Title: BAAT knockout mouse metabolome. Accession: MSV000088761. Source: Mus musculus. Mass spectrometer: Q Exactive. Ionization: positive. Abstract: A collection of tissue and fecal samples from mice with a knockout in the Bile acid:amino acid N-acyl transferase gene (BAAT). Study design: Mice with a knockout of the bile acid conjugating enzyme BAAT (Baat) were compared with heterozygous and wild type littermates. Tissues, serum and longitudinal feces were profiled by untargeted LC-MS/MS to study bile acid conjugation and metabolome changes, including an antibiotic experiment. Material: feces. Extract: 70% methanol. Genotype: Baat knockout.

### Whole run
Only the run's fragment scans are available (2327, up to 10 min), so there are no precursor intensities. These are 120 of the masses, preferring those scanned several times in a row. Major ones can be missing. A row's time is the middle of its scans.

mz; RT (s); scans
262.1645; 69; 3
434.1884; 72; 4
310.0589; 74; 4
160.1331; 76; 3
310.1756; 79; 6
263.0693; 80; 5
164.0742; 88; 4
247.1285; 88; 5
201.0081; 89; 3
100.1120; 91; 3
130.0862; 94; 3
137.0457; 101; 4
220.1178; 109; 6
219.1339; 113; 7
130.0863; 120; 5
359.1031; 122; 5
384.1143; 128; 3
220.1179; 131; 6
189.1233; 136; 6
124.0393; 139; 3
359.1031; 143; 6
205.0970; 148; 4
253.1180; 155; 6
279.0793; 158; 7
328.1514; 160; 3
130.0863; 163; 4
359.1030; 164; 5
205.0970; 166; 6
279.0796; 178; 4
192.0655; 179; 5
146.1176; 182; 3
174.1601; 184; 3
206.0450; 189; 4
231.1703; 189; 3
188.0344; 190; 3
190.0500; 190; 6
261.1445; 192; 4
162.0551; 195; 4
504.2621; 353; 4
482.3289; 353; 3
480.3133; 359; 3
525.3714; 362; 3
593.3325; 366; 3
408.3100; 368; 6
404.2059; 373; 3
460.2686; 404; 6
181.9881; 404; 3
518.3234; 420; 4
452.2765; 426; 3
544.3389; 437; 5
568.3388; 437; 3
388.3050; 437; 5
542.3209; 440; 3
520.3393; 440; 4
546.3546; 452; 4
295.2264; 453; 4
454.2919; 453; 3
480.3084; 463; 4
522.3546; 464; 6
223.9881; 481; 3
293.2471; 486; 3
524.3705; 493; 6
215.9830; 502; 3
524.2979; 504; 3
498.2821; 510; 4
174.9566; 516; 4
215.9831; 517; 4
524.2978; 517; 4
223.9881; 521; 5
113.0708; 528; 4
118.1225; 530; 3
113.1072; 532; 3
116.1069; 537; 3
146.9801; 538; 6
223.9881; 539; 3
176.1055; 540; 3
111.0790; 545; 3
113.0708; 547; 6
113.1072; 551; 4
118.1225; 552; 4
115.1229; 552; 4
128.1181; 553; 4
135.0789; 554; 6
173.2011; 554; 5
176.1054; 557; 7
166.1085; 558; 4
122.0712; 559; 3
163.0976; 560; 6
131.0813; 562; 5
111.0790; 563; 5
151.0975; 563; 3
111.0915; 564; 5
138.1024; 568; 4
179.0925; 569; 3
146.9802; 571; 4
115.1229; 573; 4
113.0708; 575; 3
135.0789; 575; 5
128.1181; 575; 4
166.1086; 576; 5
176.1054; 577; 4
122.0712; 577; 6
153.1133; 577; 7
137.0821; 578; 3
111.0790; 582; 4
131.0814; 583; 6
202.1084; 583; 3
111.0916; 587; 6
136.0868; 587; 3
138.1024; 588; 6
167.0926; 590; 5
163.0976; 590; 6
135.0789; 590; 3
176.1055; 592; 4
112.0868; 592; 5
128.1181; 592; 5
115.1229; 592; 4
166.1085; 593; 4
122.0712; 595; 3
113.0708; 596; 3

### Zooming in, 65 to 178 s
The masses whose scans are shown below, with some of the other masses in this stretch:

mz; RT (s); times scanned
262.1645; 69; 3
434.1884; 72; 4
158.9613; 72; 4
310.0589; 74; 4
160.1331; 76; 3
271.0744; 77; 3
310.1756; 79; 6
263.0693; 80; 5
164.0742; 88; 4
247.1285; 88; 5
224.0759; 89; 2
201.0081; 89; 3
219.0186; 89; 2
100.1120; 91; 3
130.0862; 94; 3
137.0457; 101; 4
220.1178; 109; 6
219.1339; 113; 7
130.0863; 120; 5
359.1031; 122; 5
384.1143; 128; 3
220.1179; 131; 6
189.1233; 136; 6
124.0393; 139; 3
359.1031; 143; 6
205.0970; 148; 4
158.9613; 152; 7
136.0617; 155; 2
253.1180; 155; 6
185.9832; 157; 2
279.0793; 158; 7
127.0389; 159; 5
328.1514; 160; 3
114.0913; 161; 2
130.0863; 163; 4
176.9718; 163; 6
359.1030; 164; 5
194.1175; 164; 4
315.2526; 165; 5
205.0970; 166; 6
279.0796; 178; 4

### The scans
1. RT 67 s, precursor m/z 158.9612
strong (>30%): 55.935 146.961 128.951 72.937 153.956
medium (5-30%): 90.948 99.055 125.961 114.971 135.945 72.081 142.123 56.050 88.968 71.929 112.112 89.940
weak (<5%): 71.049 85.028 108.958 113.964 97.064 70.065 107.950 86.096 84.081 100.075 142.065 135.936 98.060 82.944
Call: Likely inorganic or metal-containing ion. Estimated probability 0.80.

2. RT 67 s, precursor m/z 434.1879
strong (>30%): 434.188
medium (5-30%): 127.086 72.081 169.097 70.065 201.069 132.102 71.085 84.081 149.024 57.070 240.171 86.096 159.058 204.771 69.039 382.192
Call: Ion C17H32N5O4S2+, likely [M+H]+ of C17H31N5O4S2; structure open. This scan alone may not settle the call. Estimated probability 0.78.
Peak formulas, by exact mass:
  434.188 precursor
  169.097 C8H13N2O2+
  159.058 C6H11N2OS+
  149.024 C8H5O3+
  132.102 C6H14NO2+
  127.086 C6H11N2O+
  86.096 C5H12N+
  84.081 C5H10N+
  72.081 C4H10N+
  71.085 C5H11+
  70.065 C4H8N+
  57.070 C4H9+

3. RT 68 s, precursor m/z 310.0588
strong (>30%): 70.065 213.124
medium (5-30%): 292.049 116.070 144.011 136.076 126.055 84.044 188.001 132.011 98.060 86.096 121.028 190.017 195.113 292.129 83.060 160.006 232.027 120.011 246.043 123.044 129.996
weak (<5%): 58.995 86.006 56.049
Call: Ion C10H16NO8S+, likely [M+H]+ of C10H15NO8S; structure open. This scan alone may not settle the call. Estimated probability 0.87.
Peak formulas, by exact mass:
  292.049 C10H14NO7S+ loss of H2O
  246.043 C9H12NO5S+ loss of CH2O2 + H2O
  232.027 C8H10NO5S+ loss of C2H6O3
  190.017 C6H8NO4S+
  188.001 C6H6NO4S+
  160.006 C5H6NO3S+
  144.011 C5H6NO2S+
  136.076 C8H10NO+
  132.011 C4H6NO2S+
  129.996 C4H4NO2S+
  126.055 C6H8NO2+
  123.044 C7H7O2+
  121.028 C7H5O2+
  120.011 C3H6NO2S+
  116.070 C5H10NO2+
  98.060 C5H8NO+
  86.096 C5H12N+
  86.006 C3H4NS+
  84.044 C4H6NO+
  70.065 C4H8N+
  58.995 C2H3S+
  56.049 C3H6N+

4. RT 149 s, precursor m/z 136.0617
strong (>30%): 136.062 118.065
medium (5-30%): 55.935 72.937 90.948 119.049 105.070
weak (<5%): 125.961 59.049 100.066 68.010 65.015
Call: Tentative composition C5H6N5+.

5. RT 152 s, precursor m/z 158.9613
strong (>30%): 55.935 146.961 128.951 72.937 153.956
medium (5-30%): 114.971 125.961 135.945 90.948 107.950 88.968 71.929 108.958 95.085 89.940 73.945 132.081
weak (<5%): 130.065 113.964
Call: Likely salt cluster ion. Estimated probability 0.80.

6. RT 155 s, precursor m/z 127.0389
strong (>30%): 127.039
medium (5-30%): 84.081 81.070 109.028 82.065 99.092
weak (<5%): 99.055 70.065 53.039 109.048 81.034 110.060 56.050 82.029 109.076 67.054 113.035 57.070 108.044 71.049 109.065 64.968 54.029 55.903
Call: Neutral losses: H2O to 109.028, CH2O2 to 81.034, C2H2O3 to 53.039. Small ions: 113.035 C4H5N2O2+, 109.028 C6H5O2+, 82.029 C4H4NO+, 81.034 C5H5O+, 71.049 C4H7O+, 67.054 C5H7+, 53.039 C4H5+.

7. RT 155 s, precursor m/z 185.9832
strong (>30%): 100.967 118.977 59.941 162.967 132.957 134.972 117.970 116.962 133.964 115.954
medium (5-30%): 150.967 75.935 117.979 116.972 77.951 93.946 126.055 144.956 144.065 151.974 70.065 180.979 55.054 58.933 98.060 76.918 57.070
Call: Likely inorganic or metal-containing ion. Estimated probability 0.80.

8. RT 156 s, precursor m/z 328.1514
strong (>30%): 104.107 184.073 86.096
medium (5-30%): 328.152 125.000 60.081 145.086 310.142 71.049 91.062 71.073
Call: Tentatively the lipid LPC 4:0 (C12H26NO7P, [M+H]+). Estimated probability 0.62.
Peak formulas, by exact mass:
  328.152 precursor
  310.142 C12H25NO6P+ loss of H2O
  184.073 C5H15NO4P+
  145.086 C7H13O3+
  125.000 C2H6O4P+
  104.107 C5H14NO+
  86.096 C5H12N+
  71.049 C4H7O+
  60.081 C3H10N+

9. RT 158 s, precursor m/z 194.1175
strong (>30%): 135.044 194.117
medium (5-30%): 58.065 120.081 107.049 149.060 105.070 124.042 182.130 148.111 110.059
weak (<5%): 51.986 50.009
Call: Tentatively (4-carboxyphenyl)methyl-trimethylazanium, C[N+](C)(C)Cc1ccc(C(=O)O)cc1 (C11H16NO2, [M]+). Estimated probability 0.54.
Peak formulas, by exact mass:
  194.117 precursor
  149.060 C9H9O2+ loss of C2H7N
  148.111 C10H14N+ loss of CH2O2
  135.044 C8H7O2+ loss of C3H9N
  120.081 C8H10N+ loss of C3H6O2
  110.059 C6H8NO+ loss of C5H8O
  107.049 C7H7O+ loss of C4H9NO
  105.070 C8H9+ loss of C3H7NO2
  58.065 C3H8N+
Chance of each structure for C11H16NO2 [M]+:
  0.54 (4-carboxyphenyl)methyl-trimethylazanium, C[N+](C)(C)Cc1ccc(C(=O)O)cc1
  0.06 (3-carboxyphenyl)methyl-trimethylazanium, C[N+](C)(C)Cc1cccc(C(=O)O)c1
  0.40 something else

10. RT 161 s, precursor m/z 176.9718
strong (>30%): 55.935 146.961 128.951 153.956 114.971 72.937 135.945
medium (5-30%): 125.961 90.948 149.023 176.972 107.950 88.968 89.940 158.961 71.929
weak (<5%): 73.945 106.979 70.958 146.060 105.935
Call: Likely inorganic or metal-containing ion. Estimated probability 0.80.

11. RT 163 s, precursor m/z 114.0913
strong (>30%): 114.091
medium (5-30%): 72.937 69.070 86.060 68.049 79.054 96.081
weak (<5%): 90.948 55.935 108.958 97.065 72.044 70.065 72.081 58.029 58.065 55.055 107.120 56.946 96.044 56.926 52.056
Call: Ion C6H12NO+, likely [M+H]+ of C6H11NO; structure open. Estimated probability 0.73.
Peak formulas, by exact mass:
  114.091 precursor
  97.065 C6H9O+ loss of NH3
  96.081 C6H10N+ loss of H2O
  86.060 C4H8NO+ loss of C2H4
  79.054 C6H7+ loss of H2O + NH3
  72.081 C4H10N+ loss of C2H2O
  72.044 C3H6NO+ loss of C3H6
  70.065 C4H8N+ loss of C2H4O
  69.070 C5H9+ loss of CH3NO
  68.049 C4H6N+ loss of C2H6O
  58.065 C3H8N+ loss of C3H4O
  58.029 C2H4NO+ loss of C4H8
  55.055 C4H7+ loss of C2H5NO
Chance of each structure for C6H11NO [M+H]+:
  0.42 Caprolactam, OC1=NCCCCC1
  0.03 cyclopentanecarboxamide, NC(=O)C1CCCC1
  0.03 2-hydroxyhexanenitrile, CCCCC(O)C#N
  0.52 something else

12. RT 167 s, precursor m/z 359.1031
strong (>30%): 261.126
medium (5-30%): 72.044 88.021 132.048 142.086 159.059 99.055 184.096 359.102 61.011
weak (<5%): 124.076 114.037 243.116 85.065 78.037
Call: [M+H]+ of C11H23N2O7PS, probably Phosphopantetheine, CC(C)(COP(=O)(O)O)C(O)C(=O)NCCC(=O)NCCS. Estimated probability 0.80.
Peak formulas, by exact mass:
  359.102 precursor
  261.126 C11H21N2O3S+ loss of H3PO4
  184.096 C9H14NO3+
  159.059 C6H11N2OS+
  142.086 C7H12NO2+
  132.048 C5H10NOS+
  124.076 C7H10NO+
  114.037 C5H8NS+
  99.055 C4H7N2O+
  88.021 C3H6NS+
  72.044 C3H6NO+
  61.011 C2H5S+
Chance of each structure for C11H23N2O7PS [M+H]+:
  0.80 Phosphopantetheine, CC(C)(COP(=O)(O)O)C(O)C(=O)NCCC(=O)NCCS
  0.20 something else

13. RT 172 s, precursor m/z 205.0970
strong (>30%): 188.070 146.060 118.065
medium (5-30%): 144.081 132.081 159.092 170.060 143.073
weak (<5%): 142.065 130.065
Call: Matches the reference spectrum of Tryptophan. Formula C11H12N2O2, ion [M+H]+, structure NC(Cc1c[nH]c2ccccc12)C(=O)O.
Peak formulas, by exact mass:
  188.070 C11H10NO2+ loss of NH3
  170.060 C11H8NO+ loss of H2O + NH3
  159.092 C10H11N2+ tryptophan immonium
  146.060 C9H8NO+ loss of C2H5NO
  144.081 C10H10N+ loss of CH3NO2
  142.065 C10H8N+ loss of CH5NO2
  132.081 C9H10N+ loss of C2H3NO2
  130.065 C9H8N+ indolylmethyl (quinolinium)
  118.065 C8H8N+ loss of C3H5NO2

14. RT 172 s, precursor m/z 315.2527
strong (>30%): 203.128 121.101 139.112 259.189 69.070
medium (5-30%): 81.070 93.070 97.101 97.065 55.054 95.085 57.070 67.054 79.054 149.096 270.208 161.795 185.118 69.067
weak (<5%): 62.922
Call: C18H34O4, seen as [M+H]+. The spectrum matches Dibutyl sebacate, CCCCOC(=O)CCCCCCCCC(=O)OCCCC (MSI level 2). A positional isomer or stereoisomer could give the same spectrum.
Peak formulas, by exact mass:
  203.128 C10H19O4+
  185.118 C10H17O3+
  149.096 C10H13O+
  139.112 C9H15O+
  121.101 C9H13+
  97.101 C7H13+
  97.065 C6H9O+
  95.085 C7H11+
  93.070 C7H9+
  81.070 C6H9+
  79.054 C6H7+
  69.070 C5H9+
  67.054 C5H7+
  57.070 C4H9+
  55.054 C4H7+

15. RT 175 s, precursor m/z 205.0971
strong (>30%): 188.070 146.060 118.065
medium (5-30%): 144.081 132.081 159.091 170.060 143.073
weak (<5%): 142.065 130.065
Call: [M+H]+ of Tryptophan (C11H12N2O2); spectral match. NC(Cc1c[nH]c2ccccc12)C(=O)O.
Peak formulas, by exact mass:
  188.070 C11H10NO2+ loss of NH3
  170.060 C11H8NO+ loss of H2O + NH3
  159.091 C10H11N2+ tryptophan immonium
  146.060 C9H8NO+ loss of C2H5NO
  144.081 C10H10N+ loss of CH3NO2
  142.065 C10H8N+ loss of CH5NO2
  132.081 C9H10N+ loss of C2H3NO2
  130.065 C9H8N+ indolylmethyl (quinolinium)
  118.065 C8H8N+ loss of C3H5NO2

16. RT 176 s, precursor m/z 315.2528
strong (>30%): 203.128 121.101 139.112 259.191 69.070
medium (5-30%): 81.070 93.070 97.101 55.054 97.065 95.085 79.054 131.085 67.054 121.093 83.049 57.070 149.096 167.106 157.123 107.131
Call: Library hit: Dibutyl sebacate; C18H34O4; [M+H]+; O=C(CCCCCCCCC(=O)OCCCC)OCCCC. A positional isomer or stereoisomer could give the same spectrum.
Peak formulas, by exact mass:
  259.191 C14H27O4+ loss of C4H8
  203.128 C10H19O4+
  167.106 C10H15O2+
  157.123 C9H17O2+
  149.096 C10H13O+
  139.112 C9H15O+
  131.085 C10H11+
  121.101 C9H13+
  97.101 C7H13+
  97.065 C6H9O+
  95.085 C7H11+
  93.070 C7H9+
  83.049 C5H7O+
  81.070 C6H9+
  79.054 C6H7+
  69.070 C5H9+
  67.054 C5H7+
  57.070 C4H9+
  55.054 C4H7+

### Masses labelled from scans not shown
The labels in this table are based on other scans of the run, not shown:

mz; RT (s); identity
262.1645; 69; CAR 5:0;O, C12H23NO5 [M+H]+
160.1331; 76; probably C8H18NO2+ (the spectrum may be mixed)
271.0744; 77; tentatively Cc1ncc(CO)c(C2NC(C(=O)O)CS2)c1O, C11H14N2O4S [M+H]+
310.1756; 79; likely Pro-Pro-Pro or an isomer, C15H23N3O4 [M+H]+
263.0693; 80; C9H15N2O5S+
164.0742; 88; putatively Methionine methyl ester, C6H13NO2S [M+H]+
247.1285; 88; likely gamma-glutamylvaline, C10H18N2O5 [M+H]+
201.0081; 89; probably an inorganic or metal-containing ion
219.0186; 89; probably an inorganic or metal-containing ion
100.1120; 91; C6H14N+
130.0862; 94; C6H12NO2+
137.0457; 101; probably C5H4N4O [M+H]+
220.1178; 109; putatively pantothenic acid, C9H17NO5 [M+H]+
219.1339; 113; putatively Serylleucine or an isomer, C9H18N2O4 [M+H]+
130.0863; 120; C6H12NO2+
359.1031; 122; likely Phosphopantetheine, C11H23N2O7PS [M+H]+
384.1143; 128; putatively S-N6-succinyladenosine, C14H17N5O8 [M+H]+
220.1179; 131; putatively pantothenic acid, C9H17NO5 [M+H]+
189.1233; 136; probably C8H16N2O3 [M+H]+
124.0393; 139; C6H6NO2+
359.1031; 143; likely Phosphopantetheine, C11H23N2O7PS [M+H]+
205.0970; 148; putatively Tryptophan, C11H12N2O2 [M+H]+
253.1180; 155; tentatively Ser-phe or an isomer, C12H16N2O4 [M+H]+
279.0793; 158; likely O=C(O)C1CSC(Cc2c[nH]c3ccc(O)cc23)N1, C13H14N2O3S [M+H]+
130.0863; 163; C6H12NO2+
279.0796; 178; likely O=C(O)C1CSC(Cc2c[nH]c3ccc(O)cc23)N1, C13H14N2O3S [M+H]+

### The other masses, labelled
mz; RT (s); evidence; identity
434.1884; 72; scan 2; probably C17H31N5O4S2 [M+H]+
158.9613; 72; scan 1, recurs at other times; probably an inorganic or metal-containing ion (perhaps background, or a peak's tail)
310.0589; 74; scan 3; probably C10H15NO8S [M+H]+
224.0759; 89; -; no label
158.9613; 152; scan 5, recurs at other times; probably a salt cluster ion (perhaps background, or a peak's tail)
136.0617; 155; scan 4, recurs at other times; tentatively C5H6N5+ (perhaps background, or a peak's tail)
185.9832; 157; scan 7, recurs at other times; probably an inorganic or metal-containing ion (perhaps background, or a peak's tail)
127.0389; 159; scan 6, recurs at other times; no label (perhaps background, or a peak's tail)
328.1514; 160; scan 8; tentatively LPC 4:0, C12H26NO7P [M+H]+
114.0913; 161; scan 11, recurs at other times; probably C6H11NO [M+H]+ (perhaps background, or a peak's tail)
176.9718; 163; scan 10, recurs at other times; probably an inorganic or metal-containing ion (perhaps background, or a peak's tail)
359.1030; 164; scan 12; likely Phosphopantetheine, C11H23N2O7PS [M+H]+
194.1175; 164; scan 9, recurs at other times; tentatively (4-carboxyphenyl)methyl-trimethylazanium, C11H16NO2 [M]+, usually a lab contaminant (perhaps background, or a peak's tail)
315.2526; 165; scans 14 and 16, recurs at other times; putatively Dibutyl sebacate, C18H34O4 [M+H]+, usually a lab contaminant (perhaps background, or a peak's tail)
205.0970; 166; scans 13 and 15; putatively Tryptophan, C11H12N2O2 [M+H]+